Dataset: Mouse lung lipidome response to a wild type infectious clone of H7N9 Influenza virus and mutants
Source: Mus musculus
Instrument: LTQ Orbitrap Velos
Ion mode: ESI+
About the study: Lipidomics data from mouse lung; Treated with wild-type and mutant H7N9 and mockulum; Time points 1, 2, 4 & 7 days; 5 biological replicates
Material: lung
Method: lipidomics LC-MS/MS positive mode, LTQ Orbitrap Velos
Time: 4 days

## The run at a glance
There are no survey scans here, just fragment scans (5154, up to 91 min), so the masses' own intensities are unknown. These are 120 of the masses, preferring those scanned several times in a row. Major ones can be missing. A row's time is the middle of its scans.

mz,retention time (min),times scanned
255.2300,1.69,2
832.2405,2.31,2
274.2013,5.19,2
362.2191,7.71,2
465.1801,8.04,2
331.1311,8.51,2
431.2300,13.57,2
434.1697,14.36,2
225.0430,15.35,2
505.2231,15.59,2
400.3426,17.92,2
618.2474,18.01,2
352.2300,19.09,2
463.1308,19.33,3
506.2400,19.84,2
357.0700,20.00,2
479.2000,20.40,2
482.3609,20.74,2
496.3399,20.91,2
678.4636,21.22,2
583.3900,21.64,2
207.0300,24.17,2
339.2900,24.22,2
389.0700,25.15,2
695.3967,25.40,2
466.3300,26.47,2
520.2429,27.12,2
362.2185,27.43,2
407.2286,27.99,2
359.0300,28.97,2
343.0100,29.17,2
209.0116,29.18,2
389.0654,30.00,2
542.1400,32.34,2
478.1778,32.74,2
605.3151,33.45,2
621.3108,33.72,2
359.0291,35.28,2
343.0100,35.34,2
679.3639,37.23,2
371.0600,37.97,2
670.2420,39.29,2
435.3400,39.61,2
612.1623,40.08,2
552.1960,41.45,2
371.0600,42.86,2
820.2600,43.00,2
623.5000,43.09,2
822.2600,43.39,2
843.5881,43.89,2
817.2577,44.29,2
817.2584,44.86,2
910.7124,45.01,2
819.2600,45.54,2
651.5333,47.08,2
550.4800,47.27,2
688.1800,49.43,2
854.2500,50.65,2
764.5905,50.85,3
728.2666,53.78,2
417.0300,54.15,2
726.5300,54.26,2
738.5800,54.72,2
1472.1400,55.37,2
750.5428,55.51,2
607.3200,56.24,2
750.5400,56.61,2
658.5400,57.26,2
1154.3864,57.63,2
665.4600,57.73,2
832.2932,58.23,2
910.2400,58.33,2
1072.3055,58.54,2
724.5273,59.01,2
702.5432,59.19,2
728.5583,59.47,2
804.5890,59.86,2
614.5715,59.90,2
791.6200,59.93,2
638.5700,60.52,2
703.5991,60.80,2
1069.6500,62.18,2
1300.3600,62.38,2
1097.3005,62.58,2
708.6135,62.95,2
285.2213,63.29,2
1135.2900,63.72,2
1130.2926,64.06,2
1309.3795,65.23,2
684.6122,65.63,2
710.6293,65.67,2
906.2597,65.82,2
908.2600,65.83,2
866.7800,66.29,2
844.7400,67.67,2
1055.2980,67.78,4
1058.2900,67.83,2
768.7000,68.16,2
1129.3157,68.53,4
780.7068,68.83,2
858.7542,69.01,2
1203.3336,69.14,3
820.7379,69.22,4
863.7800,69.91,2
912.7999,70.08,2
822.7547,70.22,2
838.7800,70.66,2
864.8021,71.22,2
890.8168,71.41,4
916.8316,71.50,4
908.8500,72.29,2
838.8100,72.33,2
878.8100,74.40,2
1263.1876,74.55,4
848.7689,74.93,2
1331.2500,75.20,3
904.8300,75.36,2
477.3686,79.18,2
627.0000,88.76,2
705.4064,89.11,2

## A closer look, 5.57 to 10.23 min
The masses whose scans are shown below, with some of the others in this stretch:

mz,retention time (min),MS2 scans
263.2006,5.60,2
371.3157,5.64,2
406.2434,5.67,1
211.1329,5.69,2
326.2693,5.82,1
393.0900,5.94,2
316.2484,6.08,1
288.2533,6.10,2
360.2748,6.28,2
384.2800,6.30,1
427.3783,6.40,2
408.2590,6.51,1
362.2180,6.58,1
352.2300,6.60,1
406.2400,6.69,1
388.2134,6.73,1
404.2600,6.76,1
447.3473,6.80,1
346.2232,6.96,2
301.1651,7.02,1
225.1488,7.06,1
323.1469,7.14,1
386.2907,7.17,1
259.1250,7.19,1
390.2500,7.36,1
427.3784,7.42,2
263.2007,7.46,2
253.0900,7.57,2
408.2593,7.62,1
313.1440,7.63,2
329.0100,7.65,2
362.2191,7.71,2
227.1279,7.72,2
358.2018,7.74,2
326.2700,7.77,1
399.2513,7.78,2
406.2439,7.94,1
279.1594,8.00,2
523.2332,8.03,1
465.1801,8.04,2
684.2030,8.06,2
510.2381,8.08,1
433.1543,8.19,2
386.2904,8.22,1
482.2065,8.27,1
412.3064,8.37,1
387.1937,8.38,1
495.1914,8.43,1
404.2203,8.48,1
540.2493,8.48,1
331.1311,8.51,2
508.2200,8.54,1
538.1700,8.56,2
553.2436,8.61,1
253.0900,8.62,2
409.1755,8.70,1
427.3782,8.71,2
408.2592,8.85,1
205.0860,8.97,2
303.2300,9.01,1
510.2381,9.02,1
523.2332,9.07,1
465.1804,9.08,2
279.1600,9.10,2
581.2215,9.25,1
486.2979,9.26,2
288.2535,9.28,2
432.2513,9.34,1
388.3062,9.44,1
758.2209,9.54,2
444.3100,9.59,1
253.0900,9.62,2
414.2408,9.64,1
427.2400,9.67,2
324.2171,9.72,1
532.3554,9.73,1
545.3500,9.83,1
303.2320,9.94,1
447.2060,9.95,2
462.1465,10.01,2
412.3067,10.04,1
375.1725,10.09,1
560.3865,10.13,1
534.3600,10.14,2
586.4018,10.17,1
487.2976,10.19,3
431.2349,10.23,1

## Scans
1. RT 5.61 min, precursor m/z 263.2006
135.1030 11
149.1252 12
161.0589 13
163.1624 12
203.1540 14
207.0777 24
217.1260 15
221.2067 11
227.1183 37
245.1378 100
Ion formula C17H27O2+; adduct and structure open. A better scan would help confirm this. Some main peaks are unassigned, so the spectrum may be mixed.

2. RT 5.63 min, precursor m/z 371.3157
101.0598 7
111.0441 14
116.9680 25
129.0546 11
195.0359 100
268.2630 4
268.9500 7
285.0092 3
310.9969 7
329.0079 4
Ion formula C22H43O4+; adduct and structure open. Some main peaks are unassigned, so the spectrum may be mixed.

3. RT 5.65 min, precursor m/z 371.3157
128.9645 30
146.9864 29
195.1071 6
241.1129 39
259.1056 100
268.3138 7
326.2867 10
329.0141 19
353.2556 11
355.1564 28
Ion formula C22H43O4+; adduct and structure open. A better scan would help confirm this. Some main peaks are unassigned, so the spectrum may be mixed.

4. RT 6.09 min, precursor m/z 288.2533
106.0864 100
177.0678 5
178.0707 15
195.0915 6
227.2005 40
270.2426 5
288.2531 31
Likely Lauryl diethanolamide, CCCCCCCCCCCC(=O)N(CCO)CCO or a close isomer (C16H33NO3, [M+H]+). Likely class: Fatty Acyls.
Candidates for C16H33NO3 [M+H]+, with the chance of each: Lauryl diethanolamide, CCCCCCCCCCCC(=O)N(CCO)CCO, p=43% | other, p=57%
Peak assignments: m/z 106.0864 C4H12NO2+ | m/z 227.2005 C14H27O2+ (C2H7NO lost) | m/z 270.2426 C16H32NO2+ (H2O lost) | m/z 288.2531 C16H34NO3+ precursor

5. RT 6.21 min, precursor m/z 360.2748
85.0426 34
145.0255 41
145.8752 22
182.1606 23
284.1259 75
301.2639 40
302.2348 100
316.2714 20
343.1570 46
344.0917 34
Tentative composition C19H38NO5+. A better scan would help confirm this. Some main peaks are unassigned, so the spectrum may be mixed.

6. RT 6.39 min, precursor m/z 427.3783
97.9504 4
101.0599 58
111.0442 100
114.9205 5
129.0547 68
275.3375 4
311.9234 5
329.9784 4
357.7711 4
C26H51O4+; most likely C26H50O4 as [M+H]+. No structure assigned. Likely class: Fatty Acyls.
Candidates for C26H50O4 [M+H]+, with the chance of each: bis(8-methylnonyl) hexanedioate, CC(C)CCCCCCCOC(=O)CCCCC(=O)OCCCCCCCC(C)C, p=21% | didecyl hexanedioate, CCCCCCCCCCOC(=O)CCCCC(=O)OCCCCCCCCCC, p=8% | bis(5-methyl-2-propan-2-ylhexyl) hexanedioate, CC(C)CCC(COC(=O)CCCCC(=O)OCC(CCC(C)C)C(C)C)C(C)C, p=3% | other, p=68%
Peak assignments: m/z 101.0599 C5H9O2+ | m/z 111.0442 C6H7O2+ | m/z 129.0547 C6H9O3+

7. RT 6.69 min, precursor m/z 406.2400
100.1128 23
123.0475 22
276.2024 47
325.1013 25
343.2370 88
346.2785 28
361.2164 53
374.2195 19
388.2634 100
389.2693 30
Low-mass fragments fit 100.1128 C6H14N+. No formula scored well. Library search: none.

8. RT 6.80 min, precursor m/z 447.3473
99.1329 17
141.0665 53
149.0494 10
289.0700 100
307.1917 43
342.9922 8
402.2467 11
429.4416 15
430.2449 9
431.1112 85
Tentative composition C28H47O4+. Some main peaks are unassigned, so the spectrum may be mixed.

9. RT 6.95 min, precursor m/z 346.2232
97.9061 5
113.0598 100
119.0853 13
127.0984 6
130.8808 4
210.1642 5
Low-mass fragments fit 119.0853 C9H11+. Candidate ion formulas, none certain: C17H32NO6+ 0.31. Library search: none.

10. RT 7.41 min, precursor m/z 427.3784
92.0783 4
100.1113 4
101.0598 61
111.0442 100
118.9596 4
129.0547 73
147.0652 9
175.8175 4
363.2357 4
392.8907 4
C26H51O4+; most likely C26H50O4 as [M+H]+. No structure assigned. Likely class: Fatty Acyls.
Candidates for C26H50O4 [M+H]+, with the chance of each: bis(8-methylnonyl) hexanedioate, CC(C)CCCCCCCOC(=O)CCCCC(=O)OCCCCCCCC(C)C, p=21% | didecyl hexanedioate, CCCCCCCCCCOC(=O)CCCCC(=O)OCCCCCCCCCC, p=8% | bis(5-methyl-2-propan-2-ylhexyl) hexanedioate, CC(C)CCC(COC(=O)CCCCC(=O)OCC(CCC(C)C)C(C)C)C(C)C, p=3% | other, p=68%
Peak assignments: m/z 101.0598 C5H9O2+ | m/z 111.0442 C6H7O2+ | m/z 129.0547 C6H9O3+ | m/z 147.0652 C6H11O4+

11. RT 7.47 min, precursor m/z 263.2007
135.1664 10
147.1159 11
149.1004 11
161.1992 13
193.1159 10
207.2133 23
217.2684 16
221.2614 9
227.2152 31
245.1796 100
Ion formula C17H27O2+; adduct and structure open. A better scan would help confirm this. Some main peaks are unassigned, so the spectrum may be mixed.

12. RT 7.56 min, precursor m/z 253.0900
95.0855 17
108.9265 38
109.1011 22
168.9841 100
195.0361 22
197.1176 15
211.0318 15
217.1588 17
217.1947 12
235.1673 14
Low-mass fragments fit 109.1011 C8H13+, 95.0855 C7H11+. No formula scored well. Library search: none.

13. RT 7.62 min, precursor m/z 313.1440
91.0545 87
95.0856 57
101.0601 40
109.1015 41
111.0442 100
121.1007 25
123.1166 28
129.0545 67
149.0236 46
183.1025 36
Tentative composition C19H21O4+.
Peak assignments: m/z 91.0545 C7H7+ | m/z 95.0856 C7H11+ | m/z 101.0601 C5H9O2+ | m/z 109.1015 C8H13+ | m/z 111.0442 C6H7O2+ | m/z 121.1007 C9H13+ | m/z 123.1166 C9H15+ | m/z 129.0545 C6H9O3+ | m/z 149.0236 C8H5O3+ | m/z 183.1025 C10H15O3+

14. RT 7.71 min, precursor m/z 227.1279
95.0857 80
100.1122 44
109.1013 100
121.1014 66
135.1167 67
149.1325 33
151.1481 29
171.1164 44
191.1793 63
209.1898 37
C12H19O4+; most likely C12H18O4 as [M+H]+. No structure assigned.
Peak assignments: m/z 95.0857 C7H11+ | m/z 109.1013 C8H13+ | m/z 121.1014 C9H13+ | m/z 135.1167 C10H15+ (C2H4O4 lost) | m/z 149.1325 C11H17+ (CH2O4 lost)

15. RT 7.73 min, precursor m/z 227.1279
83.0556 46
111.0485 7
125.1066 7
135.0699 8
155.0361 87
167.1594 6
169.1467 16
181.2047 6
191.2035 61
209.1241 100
Tentative composition C12H19O4+. A better scan would help confirm this. Some main peaks are unassigned, so the spectrum may be mixed.

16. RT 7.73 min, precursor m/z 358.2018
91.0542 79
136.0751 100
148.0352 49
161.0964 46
Tentative composition C21H28NO4+.
Peak assignments: m/z 91.0542 C7H7+ | m/z 136.0751 C8H10NO+ | m/z 161.0964 C11H13O+

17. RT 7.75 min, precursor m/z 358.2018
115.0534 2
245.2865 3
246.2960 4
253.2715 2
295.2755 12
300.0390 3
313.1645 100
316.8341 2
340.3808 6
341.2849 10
Tentative composition C21H28NO4+. A better scan would help confirm this.

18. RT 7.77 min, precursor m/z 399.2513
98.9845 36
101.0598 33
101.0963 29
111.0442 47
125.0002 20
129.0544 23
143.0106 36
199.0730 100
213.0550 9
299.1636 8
Likely Tri(butoxyethyl)phosphate, CCCCOCCOP(=O)(OCCOCCCC)OCCOCCCC or a close isomer (C18H39O7P, [M+H]+). Likely class: Organic phosphoric acids and derivatives.
Candidates for C18H39O7P [M+H]+, with the chance of each: Tri(butoxyethyl)phosphate, CCCCOCCOP(=O)(OCCOCCCC)OCCOCCCC, p=42% | other, p=58%
Peak assignments: m/z 98.9845 H4O4P+ | m/z 101.0598 C5H9O2+ | m/z 101.0963 C6H13O+ | m/z 111.0442 C6H7O2+ | m/z 125.0002 C2H6O4P+ | m/z 129.0544 C6H9O3+ | m/z 143.0106 C2H8O5P+ | m/z 199.0730 C6H16O5P+ | m/z 299.1636 C12H28O6P+

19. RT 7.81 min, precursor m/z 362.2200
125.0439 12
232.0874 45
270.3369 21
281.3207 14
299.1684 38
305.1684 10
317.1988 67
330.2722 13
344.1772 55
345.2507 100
Neutral losses: CH3NO to 317.1988. No formula scored well. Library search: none.

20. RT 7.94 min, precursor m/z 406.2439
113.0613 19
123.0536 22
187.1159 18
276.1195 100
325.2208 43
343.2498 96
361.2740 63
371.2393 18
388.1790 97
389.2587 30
No formula scored well. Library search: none.

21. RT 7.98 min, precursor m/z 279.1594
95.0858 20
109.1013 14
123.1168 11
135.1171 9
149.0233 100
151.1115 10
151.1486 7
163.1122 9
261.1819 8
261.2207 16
C16H23O4+; most likely C16H22O4 as [M+H]+. No structure assigned.
Candidates for C16H22O4 [M+H]+, with the chance of each: Dibutyl phthalate, CCCCOC(=O)c1ccccc1C(=O)OCCCC, p=20% | Diisobutyl phthalate, CC(C)COC(=O)c1ccccc1C(=O)OCC(C)C, p=11% | MEHP, CCCCC(CC)COC(=O)c1ccccc1C(=O)O, p=6% | Octyl hydrogen phthalate, CCCCCCCCOC(=O)c1ccccc1C(=O)O, p=4% | other, p=59%
Peak assignments: m/z 95.0858 C7H11+ | m/z 109.1013 C8H13+ | m/z 123.1168 C9H15+ | m/z 135.1171 C10H15+ | m/z 149.0233 C8H5O3+ | m/z 151.1115 C10H15O+ | m/z 151.1486 C11H19+ | m/z 163.1122 C11H15O+

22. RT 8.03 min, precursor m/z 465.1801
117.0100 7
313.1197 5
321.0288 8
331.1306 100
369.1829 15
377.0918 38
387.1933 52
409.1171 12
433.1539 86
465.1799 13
Neutral losses: CH4O to 433.1539, C4H8 to 409.1171. Candidate ion formulas, none certain: C20H35O8P2+ 0.60. If right, neutral C20H34O8P2, [M+H]+. Under C20H35O8P2+: fragments: 433.1539 C19H31O7P2+, 409.1171 C16H27O8P2+, 377.0918 C15H23O7P2+, 369.1829 C19H30O5P+, 321.0288 C11H15O7P2+, 313.1197 C15H22O5P+. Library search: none.

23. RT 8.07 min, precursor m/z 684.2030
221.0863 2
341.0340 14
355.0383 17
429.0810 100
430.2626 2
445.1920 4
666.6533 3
Reads as siloxane background ion. A better scan would help confirm this.

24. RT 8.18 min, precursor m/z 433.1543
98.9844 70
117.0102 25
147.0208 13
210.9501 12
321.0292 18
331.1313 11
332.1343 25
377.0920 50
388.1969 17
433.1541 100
Tentative composition C19H31O7P2+.
Candidates for C19H30O7P2 [M+H]+, with the chance of each: CC(C)(C)c1ccc(OP2(=O)OCC3(COP(=O)(O)C3)CO2)c(C(C)(C)C)c1 (in silico), p=13% | other, p=87%
Peak assignments: m/z 98.9844 H4O4P+ | m/z 147.0208 C5H8O3P+ | m/z 321.0292 C11H15O7P2+ | m/z 377.0920 C15H23O7P2+ (C4H8 lost) | m/z 433.1541 C19H31O7P2+ precursor

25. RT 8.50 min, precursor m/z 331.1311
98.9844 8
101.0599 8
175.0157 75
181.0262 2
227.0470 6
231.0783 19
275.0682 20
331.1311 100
Tentative composition C15H24O6P+.
Candidates for C15H23O6P [M+H]+, with the chance of each: CCCCOP(=O)(OCC1(CO)COC1)Oc1ccccc1 (in silico), p=15% | other, p=85%
Peak assignments: m/z 98.9844 H4O4P+ | m/z 101.0599 C5H9O2+ | m/z 175.0157 C6H8O4P+ | m/z 227.0470 C10H12O4P+ | m/z 231.0783 C10H16O4P+ | m/z 275.0682 C11H16O6P+ (C4H8 lost) | m/z 331.1311 C15H24O6P+ precursor

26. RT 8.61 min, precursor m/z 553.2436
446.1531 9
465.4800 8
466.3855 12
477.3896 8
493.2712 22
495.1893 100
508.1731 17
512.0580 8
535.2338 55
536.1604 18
Neutral losses: H2O to 535.2338. Candidate ion formulas, none certain: C30H32F3N4O3+ 0.16. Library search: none.

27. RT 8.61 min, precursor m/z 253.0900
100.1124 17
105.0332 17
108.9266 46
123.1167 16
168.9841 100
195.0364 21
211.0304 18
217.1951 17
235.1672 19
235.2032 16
Low-mass fragments fit 123.1167 C9H15+. No formula scored well. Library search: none.

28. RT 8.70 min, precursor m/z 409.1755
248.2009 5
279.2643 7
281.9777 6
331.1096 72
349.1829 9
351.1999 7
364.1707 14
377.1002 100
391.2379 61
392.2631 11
Tentative composition C23H25N2O5+. Some main peaks are unassigned, so the spectrum may be mixed.

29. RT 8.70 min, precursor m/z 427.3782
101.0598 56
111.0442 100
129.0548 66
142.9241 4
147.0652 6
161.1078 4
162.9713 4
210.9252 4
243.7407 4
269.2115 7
C26H51O4+; most likely C26H50O4 as [M+H]+. No structure assigned.
Candidates for C26H50O4 [M+H]+, with the chance of each: bis(8-methylnonyl) hexanedioate, CC(C)CCCCCCCOC(=O)CCCCC(=O)OCCCCCCCC(C)C, p=21% | didecyl hexanedioate, CCCCCCCCCCOC(=O)CCCCC(=O)OCCCCCCCCCC, p=8% | bis(5-methyl-2-propan-2-ylhexyl) hexanedioate, CC(C)CCC(COC(=O)CCCCC(=O)OCC(CCC(C)C)C(C)C)C(C)C, p=3% | other, p=68%
Peak assignments: m/z 101.0598 C5H9O2+ | m/z 111.0442 C6H7O2+ | m/z 129.0548 C6H9O3+ | m/z 147.0652 C6H11O4+ | m/z 269.2115 C16H29O3+

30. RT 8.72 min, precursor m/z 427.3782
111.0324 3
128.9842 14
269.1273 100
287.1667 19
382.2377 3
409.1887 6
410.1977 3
Ion formula C26H51O4+; adduct and structure open. A better scan would help confirm this. Some main peaks are unassigned, so the spectrum may be mixed.

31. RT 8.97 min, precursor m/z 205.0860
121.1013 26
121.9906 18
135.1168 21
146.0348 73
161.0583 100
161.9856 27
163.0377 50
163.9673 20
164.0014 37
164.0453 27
Tentative composition C12H13O3+. The call may need more than this one scan.

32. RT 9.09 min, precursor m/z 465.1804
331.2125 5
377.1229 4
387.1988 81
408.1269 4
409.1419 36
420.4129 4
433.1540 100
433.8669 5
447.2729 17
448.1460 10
Neutral losses: CH4O to 433.1540. Candidate ion formulas, none certain: C29H25N2O4+ 0.17. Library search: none.

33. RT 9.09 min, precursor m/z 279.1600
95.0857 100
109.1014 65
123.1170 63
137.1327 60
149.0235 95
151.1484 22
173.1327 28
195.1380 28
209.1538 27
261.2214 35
C16H23O4+; most likely C16H22O4 as [M+H]+. No structure assigned. Likely class: Benzene and substituted derivatives.
Peak assignments: m/z 95.0857 C7H11+ | m/z 109.1014 C8H13+ | m/z 123.1170 C9H15+ | m/z 137.1327 C10H17+ | m/z 149.0235 C8H5O3+ | m/z 151.1484 C11H19+ | m/z 173.1327 C13H17+ | m/z 195.1380 C12H19O2+ (C4H4O2 lost) | m/z 209.1538 C13H21O2+ (C3H2O2 lost)

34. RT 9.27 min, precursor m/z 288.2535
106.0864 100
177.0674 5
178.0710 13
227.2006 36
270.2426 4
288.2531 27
Likely Lauryl diethanolamide, CCCCCCCCCCCC(=O)N(CCO)CCO or a close isomer (C16H33NO3, [M+H]+). Likely class: Fatty Acyls.
Candidates for C16H33NO3 [M+H]+, with the chance of each: Lauryl diethanolamide, CCCCCCCCCCCC(=O)N(CCO)CCO, p=43% | other, p=57%
Peak assignments: m/z 106.0864 C4H12NO2+ | m/z 227.2006 C14H27O2+ (C2H7NO lost) | m/z 288.2531 C16H34NO3+ precursor

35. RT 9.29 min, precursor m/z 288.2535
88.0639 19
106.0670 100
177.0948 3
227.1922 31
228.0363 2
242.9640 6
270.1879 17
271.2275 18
Tentative composition C16H34NO3+. Some main peaks are unassigned, so the spectrum may be mixed.

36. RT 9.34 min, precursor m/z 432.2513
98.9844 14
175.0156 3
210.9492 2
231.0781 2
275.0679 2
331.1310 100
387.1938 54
Neutral losses: C2H7N to 387.1938. Candidate ion formulas, none certain: C21H39NO6P+ 0.47. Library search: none.

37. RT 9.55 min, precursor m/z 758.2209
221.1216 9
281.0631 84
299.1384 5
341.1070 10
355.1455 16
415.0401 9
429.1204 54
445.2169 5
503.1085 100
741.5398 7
Reads as siloxane background ion. A better scan would help confirm this.

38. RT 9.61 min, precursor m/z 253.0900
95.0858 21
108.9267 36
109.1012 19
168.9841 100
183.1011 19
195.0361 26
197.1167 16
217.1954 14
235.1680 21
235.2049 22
Low-mass fragments fit 109.1012 C8H13+, 95.0858 C7H11+. No formula scored well. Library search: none.

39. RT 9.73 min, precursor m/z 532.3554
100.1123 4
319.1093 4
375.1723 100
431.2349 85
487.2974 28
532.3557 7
Neutral losses: C2H7N to 487.2974. Candidate ion formulas, none certain: C31H51NO4P+ 0.26. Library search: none.

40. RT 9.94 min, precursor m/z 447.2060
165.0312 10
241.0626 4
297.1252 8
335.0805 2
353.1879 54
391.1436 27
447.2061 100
Neutral losses: C4H8 to 391.1436. Candidate ion formulas, none certain: C21H37O6P2+ 0.40. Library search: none.

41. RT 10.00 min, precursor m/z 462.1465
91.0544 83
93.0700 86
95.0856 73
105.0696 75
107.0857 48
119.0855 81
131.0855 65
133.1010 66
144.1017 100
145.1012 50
Reads as siloxane background ion. A better scan would help confirm this.

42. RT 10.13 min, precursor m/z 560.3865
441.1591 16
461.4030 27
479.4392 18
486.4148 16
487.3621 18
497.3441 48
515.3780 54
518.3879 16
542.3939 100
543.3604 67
Neutral losses: NH3 to 543.3604. No formula scored well. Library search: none.

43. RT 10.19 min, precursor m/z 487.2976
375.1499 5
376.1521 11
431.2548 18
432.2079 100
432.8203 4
Ion formula C29H44O4P+; adduct and structure open. A better scan would help confirm this. Some main peaks are unassigned, so the spectrum may be mixed.

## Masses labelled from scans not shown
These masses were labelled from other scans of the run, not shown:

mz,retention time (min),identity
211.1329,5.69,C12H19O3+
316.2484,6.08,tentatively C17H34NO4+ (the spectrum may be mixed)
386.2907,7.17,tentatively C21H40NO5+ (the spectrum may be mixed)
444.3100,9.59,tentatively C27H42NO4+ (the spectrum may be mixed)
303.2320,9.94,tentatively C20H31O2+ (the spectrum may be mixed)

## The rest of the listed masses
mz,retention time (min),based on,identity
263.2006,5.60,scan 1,probably C17H27O2+ (the spectrum may be mixed)
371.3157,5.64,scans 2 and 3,probably C22H43O4+ (the spectrum may be mixed)
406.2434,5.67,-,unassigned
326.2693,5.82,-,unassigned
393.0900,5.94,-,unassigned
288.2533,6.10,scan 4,"likely Lauryl diethanolamide or an isomer, C16H33NO3 [M+H]+, usually a lab contaminant"
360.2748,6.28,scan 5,tentatively C19H38NO5+ (the spectrum may be mixed)
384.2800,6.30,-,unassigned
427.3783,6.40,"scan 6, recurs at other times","probably C26H50O4 [M+H]+ (perhaps background, or a peak's tail)"
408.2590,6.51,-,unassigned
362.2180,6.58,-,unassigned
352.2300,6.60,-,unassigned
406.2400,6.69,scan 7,unassigned
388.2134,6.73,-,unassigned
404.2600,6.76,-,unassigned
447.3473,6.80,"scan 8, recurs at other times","tentatively C28H47O4+ (the spectrum may be mixed) (perhaps background, or a peak's tail)"
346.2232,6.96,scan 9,unassigned
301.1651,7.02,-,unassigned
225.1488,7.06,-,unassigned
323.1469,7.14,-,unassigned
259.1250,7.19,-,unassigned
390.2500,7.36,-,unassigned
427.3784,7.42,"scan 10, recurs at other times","probably C26H50O4 [M+H]+ (perhaps background, or a peak's tail)"
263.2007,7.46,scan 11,probably C17H27O2+ (the spectrum may be mixed)
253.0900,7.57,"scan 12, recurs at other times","unassigned (perhaps background, or a peak's tail)"
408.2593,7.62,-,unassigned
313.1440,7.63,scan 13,tentatively C19H21O4+
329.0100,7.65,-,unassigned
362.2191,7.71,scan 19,unassigned
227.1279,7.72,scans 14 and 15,probably C12H18O4 [M+H]+
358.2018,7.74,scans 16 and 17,tentatively C21H28NO4+
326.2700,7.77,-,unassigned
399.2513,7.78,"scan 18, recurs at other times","likely Tri(butoxyethyl)phosphate or an isomer, C18H39O7P [M+H]+, usually a lab contaminant (perhaps background, or a peak's tail)"
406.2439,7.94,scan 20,unassigned
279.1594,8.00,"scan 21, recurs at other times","probably C16H22O4 [M+H]+ (perhaps background, or a peak's tail)"
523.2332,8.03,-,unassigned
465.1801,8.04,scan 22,unassigned
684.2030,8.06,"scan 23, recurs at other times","probably a siloxane background ion (perhaps background, or a peak's tail)"
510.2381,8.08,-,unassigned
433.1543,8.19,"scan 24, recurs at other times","tentatively C19H31O7P2+ (perhaps background, or a peak's tail)"
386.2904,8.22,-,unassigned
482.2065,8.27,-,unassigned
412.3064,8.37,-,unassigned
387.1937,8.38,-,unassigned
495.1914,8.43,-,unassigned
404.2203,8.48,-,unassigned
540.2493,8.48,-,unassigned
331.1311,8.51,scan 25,tentatively C15H24O6P+
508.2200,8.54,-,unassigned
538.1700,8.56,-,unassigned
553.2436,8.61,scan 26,unassigned
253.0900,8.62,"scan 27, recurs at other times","unassigned (perhaps background, or a peak's tail)"
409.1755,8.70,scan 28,tentatively C23H25N2O5+ (the spectrum may be mixed)
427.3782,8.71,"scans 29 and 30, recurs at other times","probably C26H50O4 [M+H]+ (perhaps background, or a peak's tail)"
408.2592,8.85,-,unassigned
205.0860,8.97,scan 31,tentatively C12H13O3+
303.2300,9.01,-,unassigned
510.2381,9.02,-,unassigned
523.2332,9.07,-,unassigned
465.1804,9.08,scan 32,unassigned
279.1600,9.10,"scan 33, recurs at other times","probably C16H22O4 [M+H]+ (perhaps background, or a peak's tail)"
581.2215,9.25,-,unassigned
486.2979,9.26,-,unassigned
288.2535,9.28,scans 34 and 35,"likely Lauryl diethanolamide or an isomer, C16H33NO3 [M+H]+, usually a lab contaminant"
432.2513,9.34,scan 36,unassigned
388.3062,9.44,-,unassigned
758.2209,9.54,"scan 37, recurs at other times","probably a siloxane background ion (perhaps background, or a peak's tail)"
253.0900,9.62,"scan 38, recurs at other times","unassigned (perhaps background, or a peak's tail)"
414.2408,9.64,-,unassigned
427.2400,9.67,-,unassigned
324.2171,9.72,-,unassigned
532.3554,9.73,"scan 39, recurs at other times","unassigned (perhaps background, or a peak's tail)"
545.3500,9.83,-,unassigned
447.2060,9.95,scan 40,unassigned
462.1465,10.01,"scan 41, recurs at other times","probably a siloxane background ion (perhaps background, or a peak's tail)"
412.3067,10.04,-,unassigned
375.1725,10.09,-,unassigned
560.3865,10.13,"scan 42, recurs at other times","unassigned (perhaps background, or a peak's tail)"
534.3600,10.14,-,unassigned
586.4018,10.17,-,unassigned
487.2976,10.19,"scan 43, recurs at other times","probably C29H44O4P+ (the spectrum may be mixed) (perhaps background, or a peak's tail)"
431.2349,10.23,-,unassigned